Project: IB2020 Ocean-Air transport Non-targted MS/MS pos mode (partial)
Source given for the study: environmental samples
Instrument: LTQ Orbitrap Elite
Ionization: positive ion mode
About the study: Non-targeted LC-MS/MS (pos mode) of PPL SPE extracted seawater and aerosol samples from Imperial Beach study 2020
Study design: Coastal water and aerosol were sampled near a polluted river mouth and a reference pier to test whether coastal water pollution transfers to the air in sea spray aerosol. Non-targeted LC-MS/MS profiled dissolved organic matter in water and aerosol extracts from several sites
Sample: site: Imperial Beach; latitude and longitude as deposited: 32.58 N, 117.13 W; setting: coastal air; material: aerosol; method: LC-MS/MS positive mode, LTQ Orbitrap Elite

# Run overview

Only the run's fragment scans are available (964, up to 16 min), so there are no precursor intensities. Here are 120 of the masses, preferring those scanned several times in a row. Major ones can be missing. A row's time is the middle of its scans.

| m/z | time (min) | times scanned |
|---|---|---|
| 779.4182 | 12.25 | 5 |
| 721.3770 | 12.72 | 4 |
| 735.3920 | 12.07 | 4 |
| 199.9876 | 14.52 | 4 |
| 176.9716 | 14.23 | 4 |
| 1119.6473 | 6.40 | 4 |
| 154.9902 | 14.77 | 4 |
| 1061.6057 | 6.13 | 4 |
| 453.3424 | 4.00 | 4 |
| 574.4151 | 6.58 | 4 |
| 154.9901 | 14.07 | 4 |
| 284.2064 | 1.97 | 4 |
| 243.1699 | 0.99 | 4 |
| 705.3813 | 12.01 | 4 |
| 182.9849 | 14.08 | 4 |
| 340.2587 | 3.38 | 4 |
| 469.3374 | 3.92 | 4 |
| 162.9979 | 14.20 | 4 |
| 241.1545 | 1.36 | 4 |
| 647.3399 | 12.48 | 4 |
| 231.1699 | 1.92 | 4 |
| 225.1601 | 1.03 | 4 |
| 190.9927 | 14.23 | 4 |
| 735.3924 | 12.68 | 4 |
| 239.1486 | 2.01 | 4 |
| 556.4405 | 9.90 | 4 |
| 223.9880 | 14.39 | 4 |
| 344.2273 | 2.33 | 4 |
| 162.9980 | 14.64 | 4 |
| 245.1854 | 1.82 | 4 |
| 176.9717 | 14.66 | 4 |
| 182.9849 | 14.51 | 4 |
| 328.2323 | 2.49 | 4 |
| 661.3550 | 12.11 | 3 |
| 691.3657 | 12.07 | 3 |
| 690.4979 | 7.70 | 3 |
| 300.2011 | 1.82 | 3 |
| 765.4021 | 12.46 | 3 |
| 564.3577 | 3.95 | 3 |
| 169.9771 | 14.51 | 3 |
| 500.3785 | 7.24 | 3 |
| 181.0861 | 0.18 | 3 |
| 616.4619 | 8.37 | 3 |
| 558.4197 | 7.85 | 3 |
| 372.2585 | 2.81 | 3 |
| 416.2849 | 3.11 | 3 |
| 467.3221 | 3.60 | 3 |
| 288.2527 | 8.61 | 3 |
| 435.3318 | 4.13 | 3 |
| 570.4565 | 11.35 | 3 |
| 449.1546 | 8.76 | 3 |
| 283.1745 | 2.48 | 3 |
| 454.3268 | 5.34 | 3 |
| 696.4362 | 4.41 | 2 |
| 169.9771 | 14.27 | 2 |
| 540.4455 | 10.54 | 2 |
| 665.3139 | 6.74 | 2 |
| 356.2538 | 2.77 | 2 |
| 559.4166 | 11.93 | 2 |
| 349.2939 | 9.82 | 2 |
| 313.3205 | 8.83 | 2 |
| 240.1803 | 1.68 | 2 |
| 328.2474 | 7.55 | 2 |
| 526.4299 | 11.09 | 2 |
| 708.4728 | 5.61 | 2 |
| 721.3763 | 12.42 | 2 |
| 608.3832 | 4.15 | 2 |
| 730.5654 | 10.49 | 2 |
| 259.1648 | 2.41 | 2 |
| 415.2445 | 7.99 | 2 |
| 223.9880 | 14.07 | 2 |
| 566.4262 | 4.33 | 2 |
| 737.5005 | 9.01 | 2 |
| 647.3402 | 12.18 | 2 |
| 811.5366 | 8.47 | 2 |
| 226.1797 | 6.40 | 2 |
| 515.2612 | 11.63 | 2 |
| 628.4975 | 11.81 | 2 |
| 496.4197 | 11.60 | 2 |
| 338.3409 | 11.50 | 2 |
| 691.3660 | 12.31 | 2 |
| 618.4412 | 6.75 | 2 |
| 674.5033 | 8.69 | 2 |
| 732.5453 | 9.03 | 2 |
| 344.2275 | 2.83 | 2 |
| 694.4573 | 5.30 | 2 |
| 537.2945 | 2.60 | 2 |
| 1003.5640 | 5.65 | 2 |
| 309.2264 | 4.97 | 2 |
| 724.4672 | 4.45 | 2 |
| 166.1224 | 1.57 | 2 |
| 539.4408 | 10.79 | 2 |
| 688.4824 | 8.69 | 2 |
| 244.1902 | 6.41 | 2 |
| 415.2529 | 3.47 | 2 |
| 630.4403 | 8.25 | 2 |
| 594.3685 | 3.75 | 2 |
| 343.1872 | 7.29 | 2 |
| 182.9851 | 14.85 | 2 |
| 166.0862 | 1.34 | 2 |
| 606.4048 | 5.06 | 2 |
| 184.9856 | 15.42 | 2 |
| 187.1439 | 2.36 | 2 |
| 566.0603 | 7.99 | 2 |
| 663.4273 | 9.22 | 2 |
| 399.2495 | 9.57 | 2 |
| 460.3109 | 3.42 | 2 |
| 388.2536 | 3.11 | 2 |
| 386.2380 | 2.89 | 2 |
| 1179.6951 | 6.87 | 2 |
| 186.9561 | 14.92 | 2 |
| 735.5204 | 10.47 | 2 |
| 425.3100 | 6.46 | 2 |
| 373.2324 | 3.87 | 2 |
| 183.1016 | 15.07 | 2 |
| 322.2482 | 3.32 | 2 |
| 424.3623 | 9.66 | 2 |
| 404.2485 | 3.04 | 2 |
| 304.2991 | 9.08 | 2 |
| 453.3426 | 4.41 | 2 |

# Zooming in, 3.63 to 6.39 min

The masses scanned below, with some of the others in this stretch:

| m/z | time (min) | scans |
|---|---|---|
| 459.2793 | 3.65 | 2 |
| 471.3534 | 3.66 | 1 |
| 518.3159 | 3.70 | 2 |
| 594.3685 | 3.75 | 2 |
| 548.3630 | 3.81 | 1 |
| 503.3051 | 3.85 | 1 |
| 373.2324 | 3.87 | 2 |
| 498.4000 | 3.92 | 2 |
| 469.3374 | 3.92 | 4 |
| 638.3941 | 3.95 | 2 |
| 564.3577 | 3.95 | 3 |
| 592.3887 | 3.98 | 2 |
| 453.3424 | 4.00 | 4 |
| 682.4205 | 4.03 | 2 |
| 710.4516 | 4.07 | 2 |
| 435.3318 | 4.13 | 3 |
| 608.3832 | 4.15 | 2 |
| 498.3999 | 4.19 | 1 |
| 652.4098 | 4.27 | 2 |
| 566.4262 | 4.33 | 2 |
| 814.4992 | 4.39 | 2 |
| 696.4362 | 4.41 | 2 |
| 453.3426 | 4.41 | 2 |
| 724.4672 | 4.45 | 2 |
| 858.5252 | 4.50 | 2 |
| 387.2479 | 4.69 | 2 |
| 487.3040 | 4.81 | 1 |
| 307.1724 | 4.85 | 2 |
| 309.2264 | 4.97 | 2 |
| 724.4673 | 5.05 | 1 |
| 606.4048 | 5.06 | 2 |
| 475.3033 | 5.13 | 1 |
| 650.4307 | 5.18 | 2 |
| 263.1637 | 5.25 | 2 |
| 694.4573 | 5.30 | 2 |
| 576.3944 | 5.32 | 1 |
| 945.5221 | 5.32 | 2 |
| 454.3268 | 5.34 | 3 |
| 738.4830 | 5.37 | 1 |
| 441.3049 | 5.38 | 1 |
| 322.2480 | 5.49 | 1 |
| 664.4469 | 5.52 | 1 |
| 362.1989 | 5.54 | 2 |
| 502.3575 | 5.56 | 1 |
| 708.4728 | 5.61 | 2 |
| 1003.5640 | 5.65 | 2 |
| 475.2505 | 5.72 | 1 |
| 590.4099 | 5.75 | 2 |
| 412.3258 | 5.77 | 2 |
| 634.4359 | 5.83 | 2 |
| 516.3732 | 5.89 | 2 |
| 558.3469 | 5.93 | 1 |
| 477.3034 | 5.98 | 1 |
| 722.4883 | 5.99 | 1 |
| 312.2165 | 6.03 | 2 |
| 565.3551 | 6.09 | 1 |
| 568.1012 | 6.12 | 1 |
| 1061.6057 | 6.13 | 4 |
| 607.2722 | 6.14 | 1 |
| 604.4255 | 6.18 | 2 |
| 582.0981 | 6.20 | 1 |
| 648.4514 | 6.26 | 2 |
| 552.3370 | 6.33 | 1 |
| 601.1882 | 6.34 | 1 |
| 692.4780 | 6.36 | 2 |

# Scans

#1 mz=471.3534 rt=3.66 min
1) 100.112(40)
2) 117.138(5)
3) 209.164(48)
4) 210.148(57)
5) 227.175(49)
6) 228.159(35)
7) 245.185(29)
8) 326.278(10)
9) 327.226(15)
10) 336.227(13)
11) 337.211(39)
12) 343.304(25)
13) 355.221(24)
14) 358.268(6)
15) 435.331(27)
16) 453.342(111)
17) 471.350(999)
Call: Tentatively NCCCCCCNC(=O)CCCCC(=O)NCCCCCCNC(=O)CCCCC(=O)O (C24H46N4O5, [M+H]+). (p = 0.59). Class: Fatty Acyls.
Peak assignments:
  100.112: C6H14N+
  117.138: C6H17N2+
  209.164: C12H21N2O+
  210.148: C12H20NO2+
  227.175: C12H23N2O2+
  228.159: C12H22NO3+
  245.185: C12H25N2O3+
  327.226: C17H31N2O4+
  355.221: C18H31N2O5+
  358.268: C18H36N3O4+
  435.331: C24H43N4O3+ (loss of 2 H2O)
  453.342: C24H45N4O4+ (loss of H2O)
  471.350: C24H47N4O5+ precursor
Chance of each structure for C24H46N4O5 [M+H]+:
  NCCCCCCNC(=O)CCCCC(=O)NCCCCCCNC(=O)CCCCC(=O)O (59%)
  other (41%)

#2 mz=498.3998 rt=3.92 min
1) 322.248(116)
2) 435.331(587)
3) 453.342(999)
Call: Neutral losses: C2H7N to 453.342. No confident formula. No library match.

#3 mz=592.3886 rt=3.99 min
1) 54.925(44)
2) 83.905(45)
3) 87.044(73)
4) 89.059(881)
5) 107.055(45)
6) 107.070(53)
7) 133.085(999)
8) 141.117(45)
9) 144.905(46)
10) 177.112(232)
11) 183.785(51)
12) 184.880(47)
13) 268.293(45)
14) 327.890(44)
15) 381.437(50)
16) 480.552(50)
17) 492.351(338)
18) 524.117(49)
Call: Tentative composition C26H58NO13+. (p = 0.76).
Peak assignments:
  87.044: C4H7O2+
  89.059: C4H9O2+
  107.070: C4H11O3+
  133.085: C6H13O3+
  177.112: C8H17O4+
  492.351: C25H50NO8+

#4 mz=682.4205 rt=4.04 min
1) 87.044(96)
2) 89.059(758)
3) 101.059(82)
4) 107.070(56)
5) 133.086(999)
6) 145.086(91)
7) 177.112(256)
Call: Likely formula C29H60O16 ([M+NH4]+, ion C29H64NO16+). (p = 0.79).
Peak assignments:
  87.044: C4H7O2+
  89.059: C4H9O2+
  101.059: C5H9O2+
  107.070: C4H11O3+
  133.086: C6H13O3+
  145.086: C7H13O3+
  177.112: C8H17O4+
Chance of each structure for C29H60O16 [M+NH4]+:
  OCCOCCOCCOCCOCCOCCOCCOCC(O)COCCOCCOCCOCCOCCOCCO (in silico) (9%)
  COC(O)COCCOCCOCCOCCOCCOCCOCCOCCOCCOCCOCCOCCOCCO (5%)
  OCCOCCOCCOCCOCCOCCOCC(O)CC(O)COCCOCCOCCOCCOCCOCCO (in silico) (3%)
  other (83%)

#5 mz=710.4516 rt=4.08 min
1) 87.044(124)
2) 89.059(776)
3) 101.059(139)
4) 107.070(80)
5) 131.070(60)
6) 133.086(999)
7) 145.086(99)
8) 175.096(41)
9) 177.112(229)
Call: Likely formula C31H64O16 ([M+NH4]+, ion C31H68NO16+). (p = 0.84).
Peak assignments:
  87.044: C4H7O2+
  89.059: C4H9O2+
  101.059: C5H9O2+
  107.070: C4H11O3+
  131.070: C6H11O3+
  133.086: C6H13O3+
  145.086: C7H13O3+
  175.096: C8H15O4+
  177.112: C8H17O4+
Chance of each structure for C31H64O16 [M+NH4]+:
  COCCOCCOCCOCCOCCOCCOCCOCCOCCOCCOCCOCCOCCOCCOCCO (15%)
  OCCOCCOCCOCCOCCOCCOCCCOCCOCCOCCOCCOCCOCCOCCOCCO (in silico) (3%)
  CC(COCCOCCOCCOCCOCCOCCOCCO)OCCOCCOCCOCCOCCOCCOCCO (in silico) (3%)
  OCCOCCOCCOCCOCCOCCOCCOCCCOCCOCCOCCOCCOCCOCCOCCO (in silico) (3%)
  other (76%)

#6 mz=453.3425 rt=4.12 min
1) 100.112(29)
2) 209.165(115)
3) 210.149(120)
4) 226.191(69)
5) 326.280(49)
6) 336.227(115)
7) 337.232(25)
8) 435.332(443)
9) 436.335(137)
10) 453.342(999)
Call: Tentatively O=C1CCCCC(=O)NCCCCCCNC(=O)CCCCC(=O)NCCCCCCN1 (C24H44N4O4, [M+H]+). (p = 0.65). Class: Lactams.
Peak assignments:
  100.112: C6H14N+
  209.165: C12H21N2O+
  210.149: C12H20NO2+
  226.191: C12H24N3O+
  326.280: C18H36N3O2+
  336.227: C18H30N3O3+
  435.332: C24H43N4O3+ (loss of H2O)
  453.342: C24H45N4O4+ precursor
Chance of each structure for C24H44N4O4 [M+H]+:
  O=C1CCCCC(=O)NCCCCCCNC(=O)CCCCC(=O)NCCCCCCN1 (65%)
  O=C1CCCCCNC(=O)CCCCCNC(=O)CCCCCNC(=O)CCCCCN1 (8%)
  other (27%)

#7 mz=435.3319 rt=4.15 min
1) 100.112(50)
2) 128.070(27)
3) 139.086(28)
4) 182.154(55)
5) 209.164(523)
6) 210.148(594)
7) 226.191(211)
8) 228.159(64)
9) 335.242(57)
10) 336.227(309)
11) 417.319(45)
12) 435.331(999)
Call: Tentative composition C24H43N4O3+. A better scan would help confirm this. (p = 0.79).
Peak assignments:
  100.112: C6H14N+
  128.070: C6H10NO2+
  139.086: C7H11N2O+
  182.154: C11H20NO+
  209.164: C12H21N2O+
  210.148: C12H20NO2+
  226.191: C12H24N3O+
  228.159: C12H22NO3+
  336.227: C18H30N3O3+ (loss of C6H13N)
  435.331: C24H43N4O3+ precursor

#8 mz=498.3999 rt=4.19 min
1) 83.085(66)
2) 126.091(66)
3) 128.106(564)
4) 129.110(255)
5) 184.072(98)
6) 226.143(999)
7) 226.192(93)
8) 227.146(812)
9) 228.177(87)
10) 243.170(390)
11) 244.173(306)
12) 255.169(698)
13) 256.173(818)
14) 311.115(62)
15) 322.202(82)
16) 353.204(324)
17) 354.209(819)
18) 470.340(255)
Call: Fragments with one fitting formula: 128.106 C7H14NO+, 126.091 C7H12NO+, 83.085 C6H11+. No confident formula. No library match.

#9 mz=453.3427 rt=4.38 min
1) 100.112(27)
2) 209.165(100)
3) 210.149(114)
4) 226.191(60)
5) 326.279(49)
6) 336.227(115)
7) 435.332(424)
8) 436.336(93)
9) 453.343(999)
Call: Tentatively O=C1CCCCC(=O)NCCCCCCNC(=O)CCCCC(=O)NCCCCCCN1 (C24H44N4O4, [M+H]+). (p = 0.65). Class: Lactams.
Peak assignments:
  100.112: C6H14N+
  209.165: C12H21N2O+
  210.149: C12H20NO2+
  226.191: C12H24N3O+
  326.279: C18H36N3O2+
  336.227: C18H30N3O3+
  435.332: C24H43N4O3+ (loss of H2O)
  453.343: C24H45N4O4+ precursor
Chance of each structure for C24H44N4O4 [M+H]+:
  O=C1CCCCC(=O)NCCCCCCNC(=O)CCCCC(=O)NCCCCCCN1 (65%)
  O=C1CCCCCNC(=O)CCCCCNC(=O)CCCCCNC(=O)CCCCCN1 (8%)
  other (27%)

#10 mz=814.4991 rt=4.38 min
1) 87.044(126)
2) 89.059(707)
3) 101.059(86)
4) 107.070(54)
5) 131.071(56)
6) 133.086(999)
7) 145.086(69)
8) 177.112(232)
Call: Likely formula C35H72O19 ([M+NH4]+, ion C35H76NO19+). (p = 0.90).
Peak assignments:
  87.044: C4H7O2+
  89.059: C4H9O2+
  101.059: C5H9O2+
  107.070: C4H11O3+
  131.071: C6H11O3+
  133.086: C6H13O3+
  145.086: C7H13O3+
  177.112: C8H17O4+
Chance of each structure for C35H72O19 [M+NH4]+:
  OCCOCCOCCOCCOCCOCCOCCOCCOCCOCCOCCOCCOCCOCCOCCOCCOCC(O)CO (in silico) (8%)
  OCCOCCOCCOCCOCC(COCCOCCOCCO)(COCCOCCOCCOCCO)COCCOCCOCCOCCO (5%)
  other (87%)

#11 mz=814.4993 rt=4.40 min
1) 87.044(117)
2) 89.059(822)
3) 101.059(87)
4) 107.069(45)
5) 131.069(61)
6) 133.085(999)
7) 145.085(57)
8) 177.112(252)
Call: Likely formula C35H72O19 ([M+NH4]+, ion C35H76NO19+). (p = 0.90).
Peak assignments:
  87.044: C4H7O2+
  89.059: C4H9O2+
  101.059: C5H9O2+
  107.069: C4H11O3+
  131.069: C6H11O3+
  133.085: C6H13O3+
  145.085: C7H13O3+
  177.112: C8H17O4+
Chance of each structure for C35H72O19 [M+NH4]+:
  OCCOCCOCCOCCOCCOCCOCCOCCOCCOCCOCCOCCOCCOCCOCCOCCOCC(O)CO (in silico) (8%)
  OCCOCCOCCOCCOCC(COCCOCCOCCO)(COCCOCCOCCOCCO)COCCOCCOCCOCCO (5%)
  other (87%)

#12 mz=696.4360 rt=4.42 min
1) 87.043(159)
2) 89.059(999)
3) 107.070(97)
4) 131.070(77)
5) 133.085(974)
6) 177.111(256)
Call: [M+NH4]+ of C30H62O16, probably HO-PEG15-OH, OCCOCCOCCOCCOCCOCCOCCOCCOCCOCCOCCOCCOCCOCCOCCO. (p = 0.88). Class: Organooxygen compounds.
Peak assignments:
  87.043: C4H7O2+
  89.059: C4H9O2+ (piece *CCOCCO)
  107.070: C4H11O3+ (piece *OCCOCCO)
  131.070: C6H11O3+
  133.085: C6H13O3+ (piece *CCOCCOCCO)
  177.111: C8H17O4+ (piece *CCOCCOCCOCCO)
Chance of each structure for C30H62O16 [M+NH4]+:
  HO-PEG15-OH, OCCOCCOCCOCCOCCOCCOCCOCCOCCOCCOCCOCCOCCOCCOCCO (88%)
  other (12%)

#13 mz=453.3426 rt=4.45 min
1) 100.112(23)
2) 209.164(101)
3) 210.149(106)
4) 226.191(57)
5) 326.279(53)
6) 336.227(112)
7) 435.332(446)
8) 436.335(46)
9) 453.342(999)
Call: Tentatively O=C1CCCCC(=O)NCCCCCCNC(=O)CCCCC(=O)NCCCCCCN1 (C24H44N4O4, [M+H]+). (p = 0.65).
Peak assignments:
  100.112: C6H14N+
  209.164: C12H21N2O+
  210.149: C12H20NO2+
  226.191: C12H24N3O+
  326.279: C18H36N3O2+
  336.227: C18H30N3O3+
  435.332: C24H43N4O3+ (loss of H2O)
  453.342: C24H45N4O4+ precursor
Chance of each structure for C24H44N4O4 [M+H]+:
  O=C1CCCCC(=O)NCCCCCCNC(=O)CCCCC(=O)NCCCCCCN1 (65%)
  O=C1CCCCCNC(=O)CCCCCNC(=O)CCCCCNC(=O)CCCCCN1 (8%)
  other (27%)

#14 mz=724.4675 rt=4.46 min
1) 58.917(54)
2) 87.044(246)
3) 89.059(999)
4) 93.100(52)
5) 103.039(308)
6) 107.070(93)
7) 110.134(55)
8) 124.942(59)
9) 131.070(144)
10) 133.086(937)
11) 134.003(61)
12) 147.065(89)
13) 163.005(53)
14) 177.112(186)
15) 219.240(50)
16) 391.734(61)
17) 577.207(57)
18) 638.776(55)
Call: Tentative composition C32H70NO16+. (p = 0.59).
Peak assignments:
  87.044: C4H7O2+
  89.059: C4H9O2+
  103.039: C4H7O3+
  107.070: C4H11O3+
  131.070: C6H11O3+
  133.086: C6H13O3+
  147.065: C6H11O4+
  177.112: C8H17O4+
Chance of each structure for C32H66O16 [M+NH4]+:
  OCCOCCOCCOCCOCCOCCOCCOCCCCOCCOCCOCCOCCOCCOCCOCCO (in silico) (11%)
  CCOCCOCCOCCOCCOCCOCCOCCOCCOCCOCCOCCOCCOCCOCCOCCO (4%)
  other (85%)

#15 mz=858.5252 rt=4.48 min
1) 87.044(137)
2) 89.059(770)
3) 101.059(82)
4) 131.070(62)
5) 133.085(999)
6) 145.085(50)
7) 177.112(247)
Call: Tentative composition C37H80NO20+. (p = 0.69).
Peak assignments:
  87.044: C4H7O2+
  89.059: C4H9O2+
  101.059: C5H9O2+
  131.070: C6H11O3+
  133.085: C6H13O3+
  145.085: C7H13O3+
  177.112: C8H17O4+

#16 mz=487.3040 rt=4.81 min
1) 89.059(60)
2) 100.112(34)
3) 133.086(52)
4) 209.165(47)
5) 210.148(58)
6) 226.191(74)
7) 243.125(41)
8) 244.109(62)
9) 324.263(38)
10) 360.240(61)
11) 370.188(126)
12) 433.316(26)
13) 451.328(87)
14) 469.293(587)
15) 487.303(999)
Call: Neutral losses: H2O to 469.293, HCl to 451.328. Fragments with one fitting formula: 133.086 C6H13O3+, 100.112 C6H14N+, 89.059 C4H9O2+. No confident formula. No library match.

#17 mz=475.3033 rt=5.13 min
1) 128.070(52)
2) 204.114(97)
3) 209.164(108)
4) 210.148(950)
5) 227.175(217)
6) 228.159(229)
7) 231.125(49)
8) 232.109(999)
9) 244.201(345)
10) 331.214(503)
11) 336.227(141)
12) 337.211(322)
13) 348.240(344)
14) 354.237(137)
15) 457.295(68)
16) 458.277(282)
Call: Neutral losses: NH3 to 458.277. Tentative formulas, best first: C22H44N4O5P+, score 0.61; C27H40N4NaO2+, score 0.34. If right, neutral C22H43N4O5P, [M+H]+. Under C22H44N4O5P+: fragments: 458.277 C22H41N3O5P+, 348.240 C16H35N3O3P+, 331.214 C16H32N2O3P+, 244.201 C12H26N3O2+, 232.109 C10H19NO3P+, 227.175 C12H23N2O2+, 210.148 C12H20NO2+, 209.164 C12H21N2O+, 128.070 C6H10NO2+. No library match.

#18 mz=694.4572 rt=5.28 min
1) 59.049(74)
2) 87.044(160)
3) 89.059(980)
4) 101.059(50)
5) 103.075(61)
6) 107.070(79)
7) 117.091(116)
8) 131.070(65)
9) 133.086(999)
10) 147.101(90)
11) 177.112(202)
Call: Likely formula C31H64O15 ([M+NH4]+, ion C31H68NO15+). (p = 0.85). Class: Organooxygen compounds.
Peak assignments:
  59.049: C3H7O+
  87.044: C4H7O2+
  89.059: C4H9O2+
  101.059: C5H9O2+
  103.075: C5H11O2+
  107.070: C4H11O3+
  117.091: C6H13O2+
  131.070: C6H11O3+
  133.086: C6H13O3+
  147.101: C7H15O3+
  177.112: C8H17O4+

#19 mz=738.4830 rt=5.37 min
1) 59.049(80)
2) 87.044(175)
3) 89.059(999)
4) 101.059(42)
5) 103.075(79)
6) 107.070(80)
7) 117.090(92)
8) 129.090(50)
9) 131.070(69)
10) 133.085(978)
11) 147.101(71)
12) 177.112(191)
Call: Likely formula C33H68O16 ([M+NH4]+, ion C33H72NO16+). (p = 0.81).
Peak assignments:
  59.049: C3H7O+
  87.044: C4H7O2+
  89.059: C4H9O2+
  101.059: C5H9O2+
  103.075: C5H11O2+
  107.070: C4H11O3+
  117.090: C6H13O2+
  129.090: C7H13O2+
  131.070: C6H11O3+
  133.085: C6H13O3+
  147.101: C7H15O3+
  177.112: C8H17O4+
Chance of each structure for C33H68O16 [M+NH4]+:
  CCCOCCOCCOCCOCCOCCOCCOCCOCCOCCOCCOCCOCCOCCOCCOCCO (20%)
  other (80%)

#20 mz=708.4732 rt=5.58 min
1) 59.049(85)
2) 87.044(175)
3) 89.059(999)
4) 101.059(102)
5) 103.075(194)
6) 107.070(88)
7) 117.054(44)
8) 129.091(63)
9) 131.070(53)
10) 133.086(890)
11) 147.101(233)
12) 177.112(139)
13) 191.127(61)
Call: Likely formula C32H66O15 ([M+NH4]+, ion C32H70NO15+). (p = 0.85). Class: Organooxygen compounds.
Peak assignments:
  59.049: C3H7O+
  87.044: C4H7O2+
  89.059: C4H9O2+
  101.059: C5H9O2+
  103.075: C5H11O2+
  107.070: C4H11O3+
  117.054: C5H9O3+
  129.091: C7H13O2+
  131.070: C6H11O3+
  133.086: C6H13O3+
  147.101: C7H15O3+
  177.112: C8H17O4+
  191.127: C9H19O4+

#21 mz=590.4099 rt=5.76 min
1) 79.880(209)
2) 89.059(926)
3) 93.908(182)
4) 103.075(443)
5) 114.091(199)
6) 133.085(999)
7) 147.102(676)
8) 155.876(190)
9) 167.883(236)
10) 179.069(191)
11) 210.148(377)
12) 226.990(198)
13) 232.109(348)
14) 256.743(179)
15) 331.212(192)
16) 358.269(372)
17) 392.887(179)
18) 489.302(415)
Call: The ion is C27H60NO12+. A better scan would help confirm this. (p = 0.96).
Peak assignments:
  89.059: C4H9O2+
  103.075: C5H11O2+
  133.085: C6H13O3+
  147.102: C7H15O3+
  179.069: C10H11O3+
  210.148: C12H20NO2+
  232.109: C14H16O3+•

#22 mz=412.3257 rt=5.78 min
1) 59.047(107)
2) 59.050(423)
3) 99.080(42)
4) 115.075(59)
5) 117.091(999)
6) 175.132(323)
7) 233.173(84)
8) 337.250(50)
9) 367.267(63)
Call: Likely formula C20H42O7 ([M+NH4]+, ion C20H46NO7+). (p = 0.86).
Peak assignments:
  59.050: C3H7O+
  99.080: C6H11O+
  115.075: C6H11O2+
  117.091: C6H13O2+
  175.132: C9H19O3+
  367.267: C18H39O7+ (loss of C2H7N)
Chance of each structure for C20H42O7 [M+NH4]+:
  CCOC(C)COC(C)COC(C)COC(C)COC(C)COC(C)CO (34%)
  CCOCC(C)OCC(C)OCC(C)OCC(C)OCC(C)OCC(C)O (25%)
  other (41%)

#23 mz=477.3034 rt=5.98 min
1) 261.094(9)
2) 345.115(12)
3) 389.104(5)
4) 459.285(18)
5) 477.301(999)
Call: Tentative composition C22H46NaO9+. This ion alone may not settle the call.

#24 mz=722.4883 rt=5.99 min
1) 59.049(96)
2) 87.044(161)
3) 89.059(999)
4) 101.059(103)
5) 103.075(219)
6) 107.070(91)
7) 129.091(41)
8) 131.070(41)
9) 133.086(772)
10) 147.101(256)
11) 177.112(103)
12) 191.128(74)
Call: Fragments with one fitting formula: 147.101 C7H15O3+, 133.086 C6H13O3+, 107.070 C4H11O3+, 103.075 C5H11O2+, 101.059 C5H9O2+, 89.059 C4H9O2+, 87.044 C4H7O2+, 59.049 C3H7O+. Possible markers: 133.086 (polyethylene glycol unit), 89.059 (polyethylene glycol unit). No confident formula. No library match.

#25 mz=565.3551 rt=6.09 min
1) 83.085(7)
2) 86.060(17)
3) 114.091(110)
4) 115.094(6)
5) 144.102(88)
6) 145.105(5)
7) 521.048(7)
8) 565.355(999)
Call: The ion is C26H54NaO11+. This ion alone may not settle the call.

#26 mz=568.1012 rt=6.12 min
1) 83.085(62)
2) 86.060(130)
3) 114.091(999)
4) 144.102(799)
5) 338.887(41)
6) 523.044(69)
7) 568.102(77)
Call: Fragments with one fitting formula: 144.102 C7H14NO2+, 114.091 C6H12NO+, 86.060 C4H8NO+, 83.085 C6H11+. No confident formula. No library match.

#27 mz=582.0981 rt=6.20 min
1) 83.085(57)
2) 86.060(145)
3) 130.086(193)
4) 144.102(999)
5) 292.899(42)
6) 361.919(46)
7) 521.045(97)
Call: Fragments with one fitting formula: 144.102 C7H14NO2+, 130.086 C6H12NO2+, 86.060 C4H8NO+, 83.085 C6H11+. No confident formula. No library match.

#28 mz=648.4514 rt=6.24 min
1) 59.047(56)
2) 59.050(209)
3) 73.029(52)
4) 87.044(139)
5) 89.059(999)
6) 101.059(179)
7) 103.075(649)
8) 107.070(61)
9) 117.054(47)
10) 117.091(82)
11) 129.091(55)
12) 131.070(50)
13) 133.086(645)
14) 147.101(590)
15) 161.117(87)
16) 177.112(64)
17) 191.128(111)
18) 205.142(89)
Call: Likely formula C30H62O13 ([M+NH4]+, ion C30H66NO13+). (p = 0.87).
Peak assignments:
  59.050: C3H7O+
  73.029: C3H5O2+
  87.044: C4H7O2+
  89.059: C4H9O2+
  101.059: C5H9O2+
  103.075: C5H11O2+
  107.070: C4H11O3+
  117.054: C5H9O3+
  117.091: C6H13O2+
  129.091: C7H13O2+
  131.070: C6H11O3+
  133.086: C6H13O3+
  147.101: C7H15O3+
  161.117: C8H17O3+
  177.112: C8H17O4+
  191.128: C9H19O4+

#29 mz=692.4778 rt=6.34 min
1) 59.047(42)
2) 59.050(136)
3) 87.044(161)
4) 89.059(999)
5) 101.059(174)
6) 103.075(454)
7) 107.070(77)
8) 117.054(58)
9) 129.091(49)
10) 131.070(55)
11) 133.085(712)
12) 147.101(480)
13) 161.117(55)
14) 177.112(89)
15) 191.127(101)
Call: Likely formula C32H66O14 ([M+NH4]+, ion C32H70NO14+). (p = 0.81).
Peak assignments:
  59.050: C3H7O+
  87.044: C4H7O2+
  89.059: C4H9O2+
  101.059: C5H9O2+
  103.075: C5H11O2+
  107.070: C4H11O3+
  117.054: C5H9O3+
  129.091: C7H13O2+
  131.070: C6H11O3+
  133.085: C6H13O3+
  147.101: C7H15O3+
  161.117: C8H17O3+
  177.112: C8H17O4+
  191.127: C9H19O4+

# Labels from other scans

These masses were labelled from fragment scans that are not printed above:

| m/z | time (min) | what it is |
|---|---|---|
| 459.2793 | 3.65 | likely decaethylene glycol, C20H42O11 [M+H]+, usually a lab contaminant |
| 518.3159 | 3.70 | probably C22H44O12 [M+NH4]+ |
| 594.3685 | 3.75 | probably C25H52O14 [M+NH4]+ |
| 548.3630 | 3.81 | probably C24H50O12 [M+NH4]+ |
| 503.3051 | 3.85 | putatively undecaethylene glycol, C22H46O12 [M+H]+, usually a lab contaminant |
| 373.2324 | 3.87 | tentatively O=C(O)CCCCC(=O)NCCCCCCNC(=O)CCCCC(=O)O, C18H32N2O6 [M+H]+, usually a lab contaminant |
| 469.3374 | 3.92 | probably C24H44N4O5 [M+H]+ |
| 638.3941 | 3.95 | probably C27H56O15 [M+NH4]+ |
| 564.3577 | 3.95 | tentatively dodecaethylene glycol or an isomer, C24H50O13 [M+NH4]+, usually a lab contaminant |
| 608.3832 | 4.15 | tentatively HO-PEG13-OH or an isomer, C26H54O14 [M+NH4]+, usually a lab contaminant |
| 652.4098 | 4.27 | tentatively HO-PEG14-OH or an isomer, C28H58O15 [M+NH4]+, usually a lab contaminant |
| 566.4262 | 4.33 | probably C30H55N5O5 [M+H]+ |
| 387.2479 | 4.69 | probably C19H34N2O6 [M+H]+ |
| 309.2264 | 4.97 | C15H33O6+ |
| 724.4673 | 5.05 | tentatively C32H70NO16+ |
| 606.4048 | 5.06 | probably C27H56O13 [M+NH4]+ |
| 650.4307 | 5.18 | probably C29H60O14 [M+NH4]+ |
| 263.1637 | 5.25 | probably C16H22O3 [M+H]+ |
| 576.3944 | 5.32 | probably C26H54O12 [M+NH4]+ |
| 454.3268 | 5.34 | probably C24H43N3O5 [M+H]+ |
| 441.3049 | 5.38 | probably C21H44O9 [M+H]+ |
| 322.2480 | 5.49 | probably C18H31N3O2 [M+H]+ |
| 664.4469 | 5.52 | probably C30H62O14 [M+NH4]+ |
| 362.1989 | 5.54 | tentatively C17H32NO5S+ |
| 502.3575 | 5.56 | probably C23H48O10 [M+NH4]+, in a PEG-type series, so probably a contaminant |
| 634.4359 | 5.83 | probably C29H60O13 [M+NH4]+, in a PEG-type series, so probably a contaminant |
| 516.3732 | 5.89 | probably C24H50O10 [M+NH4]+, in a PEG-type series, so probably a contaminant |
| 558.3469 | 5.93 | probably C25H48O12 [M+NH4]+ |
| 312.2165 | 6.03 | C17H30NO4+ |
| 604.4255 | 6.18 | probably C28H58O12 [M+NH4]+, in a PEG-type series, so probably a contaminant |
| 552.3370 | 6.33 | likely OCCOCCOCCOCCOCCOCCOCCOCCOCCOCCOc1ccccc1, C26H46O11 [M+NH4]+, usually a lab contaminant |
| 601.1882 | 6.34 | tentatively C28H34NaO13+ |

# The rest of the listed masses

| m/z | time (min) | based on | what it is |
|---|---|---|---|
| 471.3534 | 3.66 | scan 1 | tentatively NCCCCCCNC(=O)CCCCC(=O)NCCCCCCNC(=O)CCCCC(=O)O, C24H46N4O5 [M+H]+, usually a lab contaminant |
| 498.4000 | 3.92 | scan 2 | unlabelled |
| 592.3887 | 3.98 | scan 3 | tentatively C26H58NO13+ |
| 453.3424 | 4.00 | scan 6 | tentatively O=C1CCCCC(=O)NCCCCCCNC(=O)CCCCC(=O)NCCCCCCN1, C24H44N4O4 [M+H]+, usually a lab contaminant |
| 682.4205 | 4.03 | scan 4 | probably C29H60O16 [M+NH4]+ |
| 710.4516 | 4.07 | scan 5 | probably C31H64O16 [M+NH4]+ |
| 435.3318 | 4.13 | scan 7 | tentatively C24H43N4O3+ |
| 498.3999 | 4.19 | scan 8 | unlabelled |
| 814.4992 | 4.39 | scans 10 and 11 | probably C35H72O19 [M+NH4]+ |
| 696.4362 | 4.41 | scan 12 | likely HO-PEG15-OH, C30H62O16 [M+NH4]+, usually a lab contaminant |
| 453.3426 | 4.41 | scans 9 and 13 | tentatively O=C1CCCCC(=O)NCCCCCCNC(=O)CCCCC(=O)NCCCCCCN1, C24H44N4O4 [M+H]+, usually a lab contaminant |
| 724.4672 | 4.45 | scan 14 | tentatively C32H70NO16+ |
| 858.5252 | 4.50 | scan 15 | tentatively C37H80NO20+ |
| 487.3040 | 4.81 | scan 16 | unlabelled |
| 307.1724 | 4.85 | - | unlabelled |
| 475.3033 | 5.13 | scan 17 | unlabelled |
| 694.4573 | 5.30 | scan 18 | probably C31H64O15 [M+NH4]+ |
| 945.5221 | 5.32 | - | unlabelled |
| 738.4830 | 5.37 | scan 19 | probably C33H68O16 [M+NH4]+ |
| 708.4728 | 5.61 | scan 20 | probably C32H66O15 [M+NH4]+ |
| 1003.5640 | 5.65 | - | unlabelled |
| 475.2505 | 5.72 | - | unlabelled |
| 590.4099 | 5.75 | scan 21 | probably C27H60NO12+, in a PEG-type series, so probably a contaminant |
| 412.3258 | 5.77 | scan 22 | probably C20H42O7 [M+NH4]+ |
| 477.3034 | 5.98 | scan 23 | tentatively C22H46NaO9+ |
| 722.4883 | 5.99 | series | likely an ethoxylated polymer, one of a series 44.026 Da apart in neutral mass |
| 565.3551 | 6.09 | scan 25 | probably C26H54NaO11+ |
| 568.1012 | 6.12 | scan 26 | unlabelled |
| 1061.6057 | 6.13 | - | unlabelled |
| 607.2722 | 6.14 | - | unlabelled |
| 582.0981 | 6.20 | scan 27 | unlabelled |
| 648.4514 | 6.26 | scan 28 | probably C30H62O13 [M+NH4]+, in a PEG-type series, so probably a contaminant |
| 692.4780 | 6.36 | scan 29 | probably C32H66O14 [M+NH4]+, in a PEG-type series, so probably a contaminant |